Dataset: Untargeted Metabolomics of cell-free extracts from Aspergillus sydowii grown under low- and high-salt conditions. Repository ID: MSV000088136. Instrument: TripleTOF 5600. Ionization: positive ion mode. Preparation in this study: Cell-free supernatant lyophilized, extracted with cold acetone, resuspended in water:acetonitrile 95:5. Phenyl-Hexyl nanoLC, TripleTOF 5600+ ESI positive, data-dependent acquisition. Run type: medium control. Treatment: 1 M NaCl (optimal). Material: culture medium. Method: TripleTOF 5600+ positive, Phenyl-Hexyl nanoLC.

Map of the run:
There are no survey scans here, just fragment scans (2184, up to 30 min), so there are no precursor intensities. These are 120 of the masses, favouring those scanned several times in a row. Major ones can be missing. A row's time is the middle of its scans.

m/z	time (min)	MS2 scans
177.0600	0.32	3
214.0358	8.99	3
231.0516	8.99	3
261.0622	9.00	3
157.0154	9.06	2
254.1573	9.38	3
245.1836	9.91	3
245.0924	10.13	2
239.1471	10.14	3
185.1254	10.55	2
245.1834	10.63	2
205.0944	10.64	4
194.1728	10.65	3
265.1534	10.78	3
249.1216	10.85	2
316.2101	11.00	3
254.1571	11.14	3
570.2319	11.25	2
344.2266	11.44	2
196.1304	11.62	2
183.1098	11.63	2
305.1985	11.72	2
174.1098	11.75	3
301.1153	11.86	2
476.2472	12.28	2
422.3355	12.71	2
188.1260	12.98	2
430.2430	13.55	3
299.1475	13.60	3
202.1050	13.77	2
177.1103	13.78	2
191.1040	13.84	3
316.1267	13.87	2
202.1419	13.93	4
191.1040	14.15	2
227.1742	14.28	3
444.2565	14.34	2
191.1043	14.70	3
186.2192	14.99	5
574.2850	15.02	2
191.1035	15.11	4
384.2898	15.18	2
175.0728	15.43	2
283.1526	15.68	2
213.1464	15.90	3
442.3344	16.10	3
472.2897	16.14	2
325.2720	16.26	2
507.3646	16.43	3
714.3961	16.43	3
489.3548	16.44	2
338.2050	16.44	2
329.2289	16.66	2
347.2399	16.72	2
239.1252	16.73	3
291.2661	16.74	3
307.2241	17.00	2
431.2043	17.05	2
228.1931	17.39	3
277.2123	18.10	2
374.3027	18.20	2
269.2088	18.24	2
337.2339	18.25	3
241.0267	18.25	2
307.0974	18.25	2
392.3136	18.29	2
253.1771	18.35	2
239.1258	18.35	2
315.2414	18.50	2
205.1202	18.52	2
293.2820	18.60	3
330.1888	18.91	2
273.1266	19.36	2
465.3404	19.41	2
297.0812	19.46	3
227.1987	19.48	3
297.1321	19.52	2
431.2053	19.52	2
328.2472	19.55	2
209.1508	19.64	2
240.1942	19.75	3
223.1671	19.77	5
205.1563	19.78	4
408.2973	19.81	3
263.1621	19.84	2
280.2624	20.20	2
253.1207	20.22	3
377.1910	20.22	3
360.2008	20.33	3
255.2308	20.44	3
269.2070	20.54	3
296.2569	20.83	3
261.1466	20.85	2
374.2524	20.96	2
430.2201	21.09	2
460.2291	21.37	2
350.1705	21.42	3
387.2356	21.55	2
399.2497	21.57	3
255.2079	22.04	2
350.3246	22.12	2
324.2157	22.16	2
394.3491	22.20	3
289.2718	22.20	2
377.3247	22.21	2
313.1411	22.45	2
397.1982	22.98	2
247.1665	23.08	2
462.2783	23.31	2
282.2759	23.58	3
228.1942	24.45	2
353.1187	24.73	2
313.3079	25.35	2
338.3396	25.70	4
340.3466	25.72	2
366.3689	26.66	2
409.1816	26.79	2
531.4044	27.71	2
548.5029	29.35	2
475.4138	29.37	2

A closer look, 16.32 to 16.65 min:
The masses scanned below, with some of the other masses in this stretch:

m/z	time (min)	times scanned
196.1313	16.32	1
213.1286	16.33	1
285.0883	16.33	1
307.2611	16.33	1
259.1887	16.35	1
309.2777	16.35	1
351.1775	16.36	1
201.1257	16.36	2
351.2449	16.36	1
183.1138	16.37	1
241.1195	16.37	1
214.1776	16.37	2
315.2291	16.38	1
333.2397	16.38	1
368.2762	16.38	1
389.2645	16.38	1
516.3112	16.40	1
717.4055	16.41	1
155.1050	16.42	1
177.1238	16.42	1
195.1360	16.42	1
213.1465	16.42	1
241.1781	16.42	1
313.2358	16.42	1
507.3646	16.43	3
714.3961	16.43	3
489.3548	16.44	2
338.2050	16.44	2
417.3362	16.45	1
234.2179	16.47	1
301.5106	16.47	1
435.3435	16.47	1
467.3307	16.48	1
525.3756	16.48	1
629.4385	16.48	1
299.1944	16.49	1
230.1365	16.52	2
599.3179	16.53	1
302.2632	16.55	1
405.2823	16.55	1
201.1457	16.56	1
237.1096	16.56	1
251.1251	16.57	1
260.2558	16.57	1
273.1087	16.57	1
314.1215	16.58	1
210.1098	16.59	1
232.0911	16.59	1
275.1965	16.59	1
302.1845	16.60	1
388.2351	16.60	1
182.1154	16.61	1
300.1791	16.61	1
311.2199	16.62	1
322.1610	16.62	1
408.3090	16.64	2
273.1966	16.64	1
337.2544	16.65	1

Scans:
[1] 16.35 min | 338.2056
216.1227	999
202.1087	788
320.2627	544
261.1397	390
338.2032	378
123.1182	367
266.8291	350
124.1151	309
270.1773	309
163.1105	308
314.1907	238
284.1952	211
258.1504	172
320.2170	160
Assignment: Small ions: 123.1182 C9H15+. Formula: undetermined. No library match.

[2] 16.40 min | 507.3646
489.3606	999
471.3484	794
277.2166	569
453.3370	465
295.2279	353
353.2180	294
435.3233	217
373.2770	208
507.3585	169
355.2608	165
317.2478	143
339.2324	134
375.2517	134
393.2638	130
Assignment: Best ion formula, uncertain: C30H51O6+.
Peak formulas, by exact mass: 277.2166 C18H29O2+; 295.2279 C18H31O3+; 317.2478 C21H33O2+; 373.2770 C24H37O3+; 375.2517 C23H35O4+; 393.2638 C23H37O5+; 435.3233 C30H43O2+; 453.3370 C30H45O3+ loss of 3 H2O; 471.3484 C30H47O4+ loss of 2 H2O; 489.3606 C30H49O5+ loss of H2O

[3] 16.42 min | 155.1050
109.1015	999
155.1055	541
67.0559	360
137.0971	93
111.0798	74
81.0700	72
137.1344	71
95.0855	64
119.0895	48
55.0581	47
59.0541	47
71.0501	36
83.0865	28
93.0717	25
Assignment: The ion is C9H15O2+.
Peak formulas, by exact mass: 67.0559 C5H7+ loss of C4H8O2; 81.0700 C6H9+ loss of C3H6O2; 95.0855 C7H11+ loss of C2H4O2; 109.1015 C8H13+ loss of CH2O2; 111.0798 C7H11O+ loss of C2H4O; 137.0971 C9H13O+ loss of H2O; 155.1055 precursor

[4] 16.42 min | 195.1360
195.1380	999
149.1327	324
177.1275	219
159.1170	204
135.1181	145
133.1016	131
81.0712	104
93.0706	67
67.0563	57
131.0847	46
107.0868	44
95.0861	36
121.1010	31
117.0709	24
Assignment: The ion is C12H19O2+.
Peak formulas, by exact mass: 81.0712 C6H9+; 93.0706 C7H9+; 95.0861 C7H11+; 107.0868 C8H11+ loss of C4H8O2; 117.0709 C9H9+; 121.1010 C9H13+ loss of C3H6O2; 131.0847 C10H11+; 133.1016 C10H13+ loss of C2H6O2; 135.1181 C10H15+ loss of C2H4O2; 149.1327 C11H17+ loss of CH2O2; 159.1170 C12H15+ loss of 2 H2O; 177.1275 C12H17O+ loss of H2O; 195.1380 precursor

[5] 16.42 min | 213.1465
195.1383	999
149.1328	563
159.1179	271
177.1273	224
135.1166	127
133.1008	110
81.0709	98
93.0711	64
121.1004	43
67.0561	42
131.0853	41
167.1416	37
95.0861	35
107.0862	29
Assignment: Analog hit: Loliolide | CC1(C)CC(O)CC2(C)OC(=O)C=C12 | [M+H]+ | delta +16.0313 | +CH4. Formula C12H20O3, [M+H]+. The formula is firmer than the structure.
Peak formulas, by exact mass: 81.0709 C6H9+; 93.0711 C7H9+; 95.0861 C7H11+; 107.0862 C8H11+; 121.1004 C9H13+ loss of C3H8O3; 131.0853 C10H11+; 133.1008 C10H13+; 135.1166 C10H15+ loss of C2H6O3; 149.1328 C11H17+ loss of CH2O2 + H2O; 159.1179 C12H15+ loss of 3 H2O; 177.1273 C12H17O+ loss of 2 H2O; 195.1383 C12H19O2+ loss of H2O

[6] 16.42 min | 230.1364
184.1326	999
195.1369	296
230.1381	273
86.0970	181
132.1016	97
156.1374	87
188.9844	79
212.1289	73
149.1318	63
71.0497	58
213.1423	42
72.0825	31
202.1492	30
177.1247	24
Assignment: Ion C11H20NO4+, likely [M+H]+ of C11H19NO4; structure open. Class: Carboxylic acids and derivatives.
Peak formulas, by exact mass: 71.0497 C4H7O+; 86.0970 C5H12N+; 132.1016 C6H14NO2+ loss of C5H6O2; 156.1374 C9H18NO+ loss of C2H2O3; 184.1326 C10H18NO2+ loss of CH2O2; 212.1289 C11H18NO3+ loss of H2O; 230.1381 precursor

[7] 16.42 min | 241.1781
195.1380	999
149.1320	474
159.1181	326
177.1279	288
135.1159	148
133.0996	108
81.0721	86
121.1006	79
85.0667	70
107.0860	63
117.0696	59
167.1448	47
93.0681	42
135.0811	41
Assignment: Ion C14H25O3+, likely [M+H]+ of C14H24O3; structure open. Class: Fatty Acyls.
Peak formulas, by exact mass: 85.0667 C5H9O+; 107.0860 C8H11+; 117.0696 C9H9+; 121.1006 C9H13+; 135.1159 C10H15+; 149.1320 C11H17+ loss of C3H8O3; 159.1181 C12H15+; 167.1448 C11H19O+ loss of C3H6O2; 177.1279 C12H17O+; 195.1380 C12H19O2+ loss of C2H6O
Possible structures for C14H24O3 [M+H]+ (probability): ethyl 7-(2-oxocyclopentyl)heptanoate, CCOC(=O)CCCCCCC1CCCC1=O 0.26; ethyl 6-(2-oxocyclohexyl)hexanoate, CCOC(=O)CCCCCC1CCCCC1=O 0.04; something else 0.70

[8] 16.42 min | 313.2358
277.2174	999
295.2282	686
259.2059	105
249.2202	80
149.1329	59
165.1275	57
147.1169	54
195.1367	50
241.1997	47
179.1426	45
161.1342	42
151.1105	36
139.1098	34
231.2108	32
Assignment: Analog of FA 18:2;O; mass difference +15.9949, +O. That gives C18H32O4 ([M+H]+). The scaffold is a hypothesis.
Peak formulas, by exact mass: 147.1169 C11H15+; 149.1329 C11H17+; 161.1342 C12H17+; 165.1275 C11H17O+; 179.1426 C12H19O+; 195.1367 C12H19O2+; 249.2202 C17H29O+ loss of CH2O2 + H2O; 259.2059 C18H27O+ loss of 3 H2O; 277.2174 C18H29O2+ loss of 2 H2O; 295.2282 C18H31O3+ loss of H2O

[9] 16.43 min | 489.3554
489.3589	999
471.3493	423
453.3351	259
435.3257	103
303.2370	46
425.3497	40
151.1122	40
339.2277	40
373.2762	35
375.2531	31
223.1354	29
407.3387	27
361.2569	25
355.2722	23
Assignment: The ion is C30H49O5+.
Peak formulas, by exact mass: 151.1122 C10H15O+; 223.1354 C13H19O3+; 373.2762 C24H37O3+; 375.2531 C23H35O4+; 435.3257 C30H43O2+ loss of 3 H2O; 453.3351 C30H45O3+ loss of 2 H2O; 471.3493 C30H47O4+ loss of H2O; 489.3589 precursor

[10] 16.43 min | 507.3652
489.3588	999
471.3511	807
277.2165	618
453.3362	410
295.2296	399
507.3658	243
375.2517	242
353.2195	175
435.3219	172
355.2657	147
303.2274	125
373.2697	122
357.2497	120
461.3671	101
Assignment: Best ion formula, uncertain: C30H51O6+.
Peak formulas, by exact mass: 277.2165 C18H29O2+; 295.2296 C18H31O3+; 375.2517 C23H35O4+; 453.3362 C30H45O3+ loss of 3 H2O; 461.3671 C29H49O4+ loss of CH2O2; 471.3511 C30H47O4+ loss of 2 H2O; 489.3588 C30H49O5+ loss of H2O; 507.3658 precursor

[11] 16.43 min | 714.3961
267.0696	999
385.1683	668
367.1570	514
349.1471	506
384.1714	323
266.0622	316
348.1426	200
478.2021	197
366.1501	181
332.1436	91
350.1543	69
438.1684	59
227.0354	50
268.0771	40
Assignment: Tentative formulas, best first: C43H56NO8+, score 0.09. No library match.

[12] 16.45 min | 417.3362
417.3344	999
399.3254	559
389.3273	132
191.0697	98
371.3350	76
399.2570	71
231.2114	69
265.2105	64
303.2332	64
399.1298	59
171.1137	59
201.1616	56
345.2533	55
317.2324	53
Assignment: Best ion formula, uncertain: C27H45O3+.
Peak formulas, by exact mass: 191.0697 C11H11O3+; 231.2114 C17H27+; 303.2332 C20H31O2+; 371.3350 C26H43O+ loss of CH2O2; 399.3254 C27H43O2+ loss of H2O; 417.3344 precursor

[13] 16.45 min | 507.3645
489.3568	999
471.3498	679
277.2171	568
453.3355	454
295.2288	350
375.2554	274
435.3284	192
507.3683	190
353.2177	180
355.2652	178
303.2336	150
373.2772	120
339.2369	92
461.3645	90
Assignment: Best ion formula, uncertain: C30H51O6+.
Peak formulas, by exact mass: 277.2171 C18H29O2+; 295.2288 C18H31O3+; 303.2336 C20H31O2+; 373.2772 C24H37O3+; 375.2554 C23H35O4+; 435.3284 C30H43O2+; 453.3355 C30H45O3+ loss of 3 H2O; 461.3645 C29H49O4+ loss of CH2O2; 471.3498 C30H47O4+ loss of 2 H2O; 489.3568 C30H49O5+ loss of H2O; 507.3683 precursor

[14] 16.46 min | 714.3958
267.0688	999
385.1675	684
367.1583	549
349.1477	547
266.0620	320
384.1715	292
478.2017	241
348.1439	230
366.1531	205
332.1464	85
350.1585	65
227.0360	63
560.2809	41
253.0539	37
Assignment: Tentative formulas, best first: C43H56NO8+, score 0.09. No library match.

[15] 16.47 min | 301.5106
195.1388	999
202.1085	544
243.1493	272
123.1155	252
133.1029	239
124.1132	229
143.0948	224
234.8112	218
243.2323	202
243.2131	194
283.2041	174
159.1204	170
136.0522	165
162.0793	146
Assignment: Formula: undetermined. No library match.

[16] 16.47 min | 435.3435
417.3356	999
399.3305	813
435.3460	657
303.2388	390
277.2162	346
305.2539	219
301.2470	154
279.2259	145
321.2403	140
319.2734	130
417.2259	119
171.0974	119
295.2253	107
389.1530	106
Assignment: Best ion formula, uncertain: C27H47O4+.
Peak formulas, by exact mass: 277.2162 C18H29O2+; 295.2253 C18H31O3+; 321.2403 C20H33O3+; 399.3305 C27H43O2+ loss of 2 H2O; 417.3356 C27H45O3+ loss of H2O; 435.3460 precursor

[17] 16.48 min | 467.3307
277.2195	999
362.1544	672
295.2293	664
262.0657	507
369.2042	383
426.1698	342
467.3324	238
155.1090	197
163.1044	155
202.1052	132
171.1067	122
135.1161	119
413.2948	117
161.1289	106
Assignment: Formula: undetermined. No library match.

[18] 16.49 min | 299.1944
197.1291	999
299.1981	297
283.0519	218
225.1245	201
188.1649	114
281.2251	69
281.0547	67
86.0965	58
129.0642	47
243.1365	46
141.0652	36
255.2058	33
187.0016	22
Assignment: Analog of PyroglutamylIsoleucine (CCC(C)C(NC(=O)C1CCC(=O)N1)C(=O)O); mass difference +56.0626, +C4H8. That gives C15H26N2O4 ([M+H]+). Treat the relationship as a lead only.
Peak formulas, by exact mass: 86.0965 C5H12N+; 141.0652 C6H9N2O2+; 188.1649 C10H22NO2+; 197.1291 C10H17N2O2+; 225.1245 C11H17N2O3+ loss of C4H10O; 299.1981 precursor

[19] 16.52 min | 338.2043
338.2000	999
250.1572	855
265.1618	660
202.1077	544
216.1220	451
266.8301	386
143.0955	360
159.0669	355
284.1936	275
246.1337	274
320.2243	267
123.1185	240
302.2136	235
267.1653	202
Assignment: Small ions: 123.1185 C9H15+. Formula: undetermined. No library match.

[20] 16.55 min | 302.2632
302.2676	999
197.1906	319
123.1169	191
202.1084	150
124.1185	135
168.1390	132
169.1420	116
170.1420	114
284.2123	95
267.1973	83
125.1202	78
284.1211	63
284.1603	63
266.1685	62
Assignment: Formula: undetermined. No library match.

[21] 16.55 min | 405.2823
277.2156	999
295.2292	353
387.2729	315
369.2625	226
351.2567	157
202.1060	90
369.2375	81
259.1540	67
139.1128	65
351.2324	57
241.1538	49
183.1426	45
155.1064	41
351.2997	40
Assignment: Tentatively the lipid MG 18:1;O3 (C21H40O7, [M+H]+).
Peak formulas, by exact mass: 139.1128 C9H15O+; 155.1064 C9H15O2+; 259.1540 C13H23O5+; 277.2156 C18H29O2+; 295.2292 C18H31O3+; 351.2567 C21H35O4+ loss of 3 H2O; 369.2625 C21H37O5+ loss of 2 H2O; 387.2729 C21H39O6+ loss of H2O

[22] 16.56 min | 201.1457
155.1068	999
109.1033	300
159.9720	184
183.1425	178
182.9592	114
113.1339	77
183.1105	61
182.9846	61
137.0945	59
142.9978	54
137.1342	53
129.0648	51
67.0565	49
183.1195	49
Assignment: Ion C11H21O3+, likely [M+H]+ of C11H20O3; structure open. A better scan would help confirm this.
Peak formulas, by exact mass: 113.1339 C8H17+ loss of C3H4O3; 137.1342 C10H17+ loss of CH2O2 + H2O; 155.1068 C9H15O2+ loss of C2H6O

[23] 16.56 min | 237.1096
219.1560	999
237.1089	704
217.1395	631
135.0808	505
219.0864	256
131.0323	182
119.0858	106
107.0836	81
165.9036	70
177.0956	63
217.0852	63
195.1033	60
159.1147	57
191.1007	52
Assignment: Best ion formula, uncertain: C13H17O4+. The call may need more than this one scan.

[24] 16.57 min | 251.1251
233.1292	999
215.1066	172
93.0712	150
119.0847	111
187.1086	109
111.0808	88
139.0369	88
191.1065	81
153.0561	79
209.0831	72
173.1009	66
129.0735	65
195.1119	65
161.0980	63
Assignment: Ion C14H19O4+, likely [M+H]+ of C14H18O4; structure open.

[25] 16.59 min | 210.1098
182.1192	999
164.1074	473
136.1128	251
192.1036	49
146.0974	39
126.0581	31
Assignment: Ion C11H16NO3+, likely [M+H]+ of C11H15NO3; structure open.
Peak formulas, by exact mass: 136.1128 C9H14N+ loss of C2H2O3; 164.1074 C10H14NO+ loss of CH2O2; 182.1192 C10H16NO2+ loss of CO; 192.1036 C11H14NO2+ loss of H2O

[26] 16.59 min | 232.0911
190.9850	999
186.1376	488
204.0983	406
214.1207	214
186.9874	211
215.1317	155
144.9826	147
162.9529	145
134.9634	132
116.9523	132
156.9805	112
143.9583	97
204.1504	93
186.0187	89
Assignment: Appears at about the same time as scan 25, and together they fit one molecule, C11H15NO3, as [M+H]+ there and [M+Na]+ here. That would make the ion C11H15NNaO3+.

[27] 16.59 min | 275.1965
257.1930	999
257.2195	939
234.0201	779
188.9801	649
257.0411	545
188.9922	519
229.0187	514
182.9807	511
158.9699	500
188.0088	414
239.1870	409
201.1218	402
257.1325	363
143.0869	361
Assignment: Best ion formula, uncertain: C18H27O2+. A better scan would help confirm this.

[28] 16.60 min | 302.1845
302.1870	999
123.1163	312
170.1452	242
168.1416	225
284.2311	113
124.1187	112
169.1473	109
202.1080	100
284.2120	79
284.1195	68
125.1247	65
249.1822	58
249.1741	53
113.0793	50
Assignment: Losses from the precursor: C5H8O4 to 170.1452. Formula: undetermined. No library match.

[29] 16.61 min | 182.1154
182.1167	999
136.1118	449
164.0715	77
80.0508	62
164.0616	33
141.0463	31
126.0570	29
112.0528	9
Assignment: Ion C10H16NO2+, likely [M+H]+ of C10H15NO2; structure open. A better scan would help confirm this.
Peak formulas, by exact mass: 80.0508 C5H6N+; 126.0570 C6H8NO2+ loss of C4H8; 136.1118 C9H14N+ loss of CH2O2; 182.1167 precursor
Possible structures for C10H15NO2 [M+H]+ (probability): 4-methyl-2-(1h-pyrrol-1-yl)pentanoic acid, CC(C)CC(C(=O)O)n1cccc1 0.12; something else 0.88

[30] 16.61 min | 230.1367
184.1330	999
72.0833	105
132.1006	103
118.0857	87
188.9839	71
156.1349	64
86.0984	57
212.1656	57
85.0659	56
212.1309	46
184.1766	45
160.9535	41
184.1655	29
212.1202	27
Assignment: Losses from the precursor: CH2O2 to 184.1330. Tentative formulas, best first: C11H20NO4+, score 0.83. If right, neutral C11H19NO4, [M+H]+. If C11H20NO4+: assigned ions: 212.1309 C11H18NO3+, 184.1330 C10H18NO2+, 118.0857 C5H12NO2+, 86.0984 C5H12N+, 85.0659 C5H9O+. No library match.

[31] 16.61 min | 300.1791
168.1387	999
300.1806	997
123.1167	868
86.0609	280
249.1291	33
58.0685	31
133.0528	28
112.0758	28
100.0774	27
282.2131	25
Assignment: Losses from the precursor: C5H8O4 to 168.1387. Tentative formulas, best first: C15H26NO5+, score 0.77. If right, neutral C15H25NO5, [M+H]+. If C15H26NO5+: fragments: 168.1387 C10H18NO+, 123.1167 C9H15+, 86.0609 C4H8NO+. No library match.

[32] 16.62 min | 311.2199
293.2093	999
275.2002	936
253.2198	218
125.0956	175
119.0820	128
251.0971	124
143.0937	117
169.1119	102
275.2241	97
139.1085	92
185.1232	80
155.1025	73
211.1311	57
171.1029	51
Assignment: Ion C18H31O4+, likely [M+H]+ of C18H30O4; structure open.
Peak formulas, by exact mass: 125.0956 C8H13O+; 171.1029 C9H15O3+; 253.2198 C16H29O2+ loss of C2H2O2; 275.2002 C18H27O2+ loss of 2 H2O; 293.2093 C18H29O3+ loss of H2O

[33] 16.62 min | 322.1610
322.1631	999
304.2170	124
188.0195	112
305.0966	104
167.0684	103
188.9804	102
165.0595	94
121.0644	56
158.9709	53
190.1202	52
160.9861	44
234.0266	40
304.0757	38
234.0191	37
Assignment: Losses from the precursor: C5H8O4 to 190.1202. Formula: undetermined. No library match.

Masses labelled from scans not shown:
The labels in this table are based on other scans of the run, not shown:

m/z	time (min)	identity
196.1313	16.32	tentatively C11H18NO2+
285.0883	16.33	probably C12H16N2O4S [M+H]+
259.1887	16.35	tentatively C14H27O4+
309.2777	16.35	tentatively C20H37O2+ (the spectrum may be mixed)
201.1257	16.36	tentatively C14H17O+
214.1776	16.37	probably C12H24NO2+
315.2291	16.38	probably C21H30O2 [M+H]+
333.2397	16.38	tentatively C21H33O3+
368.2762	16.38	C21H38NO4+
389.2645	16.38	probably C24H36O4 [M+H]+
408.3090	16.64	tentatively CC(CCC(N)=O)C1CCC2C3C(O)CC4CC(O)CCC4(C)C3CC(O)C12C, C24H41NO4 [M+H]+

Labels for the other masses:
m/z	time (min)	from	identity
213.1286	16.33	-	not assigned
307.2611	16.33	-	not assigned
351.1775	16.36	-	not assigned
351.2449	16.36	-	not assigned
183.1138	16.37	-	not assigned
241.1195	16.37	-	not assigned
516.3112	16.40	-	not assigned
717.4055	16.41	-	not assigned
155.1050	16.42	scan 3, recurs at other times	C9H15O2+ (perhaps background, or a peak's tail)
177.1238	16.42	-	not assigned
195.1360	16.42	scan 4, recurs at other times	C12H19O2+ (perhaps background, or a peak's tail)
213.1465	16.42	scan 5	probably C12H20O3 [M+H]+
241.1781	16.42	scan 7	probably C14H24O3 [M+H]+
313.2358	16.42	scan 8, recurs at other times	probably C18H32O4 [M+H]+ (perhaps background, or a peak's tail)
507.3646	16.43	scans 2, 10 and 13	tentatively C30H51O6+
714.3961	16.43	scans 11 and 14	not assigned
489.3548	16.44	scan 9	C30H49O5+
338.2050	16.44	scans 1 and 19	not assigned
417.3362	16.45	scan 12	tentatively C27H45O3+
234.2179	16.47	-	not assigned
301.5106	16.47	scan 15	not assigned
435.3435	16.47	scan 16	tentatively C27H47O4+
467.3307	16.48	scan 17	not assigned
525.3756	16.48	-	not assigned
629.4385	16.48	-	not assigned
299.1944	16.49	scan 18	probably C15H26N2O4 [M+H]+
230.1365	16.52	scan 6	probably C11H19NO4 [M+H]+
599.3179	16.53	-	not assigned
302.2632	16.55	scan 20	not assigned
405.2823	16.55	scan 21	tentatively MG 18:1;O3, C21H40O7 [M+H]+
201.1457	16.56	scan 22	probably C11H20O3 [M+H]+
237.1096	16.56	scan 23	tentatively C13H17O4+
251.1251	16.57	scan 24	probably C14H18O4 [M+H]+
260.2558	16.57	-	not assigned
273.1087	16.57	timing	probably [M+Na]+ of the molecule that gives 251.1251 (C14H18O4)
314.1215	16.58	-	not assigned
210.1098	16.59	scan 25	probably C11H15NO3 [M+H]+
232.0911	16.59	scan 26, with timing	probably [M+Na]+ of the molecule that gives 210.1098 (C11H15NO3)
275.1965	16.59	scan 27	tentatively C18H27O2+
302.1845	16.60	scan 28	not assigned
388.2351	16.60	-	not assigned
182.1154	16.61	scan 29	probably C10H15NO2 [M+H]+
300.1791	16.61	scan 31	not assigned
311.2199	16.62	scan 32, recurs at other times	probably C18H30O4 [M+H]+ (perhaps background, or a peak's tail)
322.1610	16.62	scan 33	not assigned
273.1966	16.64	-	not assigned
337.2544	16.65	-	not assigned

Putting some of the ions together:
- At 16.57 min, 2 masses probably come from one molecule, C14H18O4: 251.1251 [M+H]+ and 273.1087 [M+Na]+.
- At 16.59 min, 2 masses probably come from one molecule, C11H15NO3: 210.1098 [M+H]+ and 232.0911 [M+Na]+.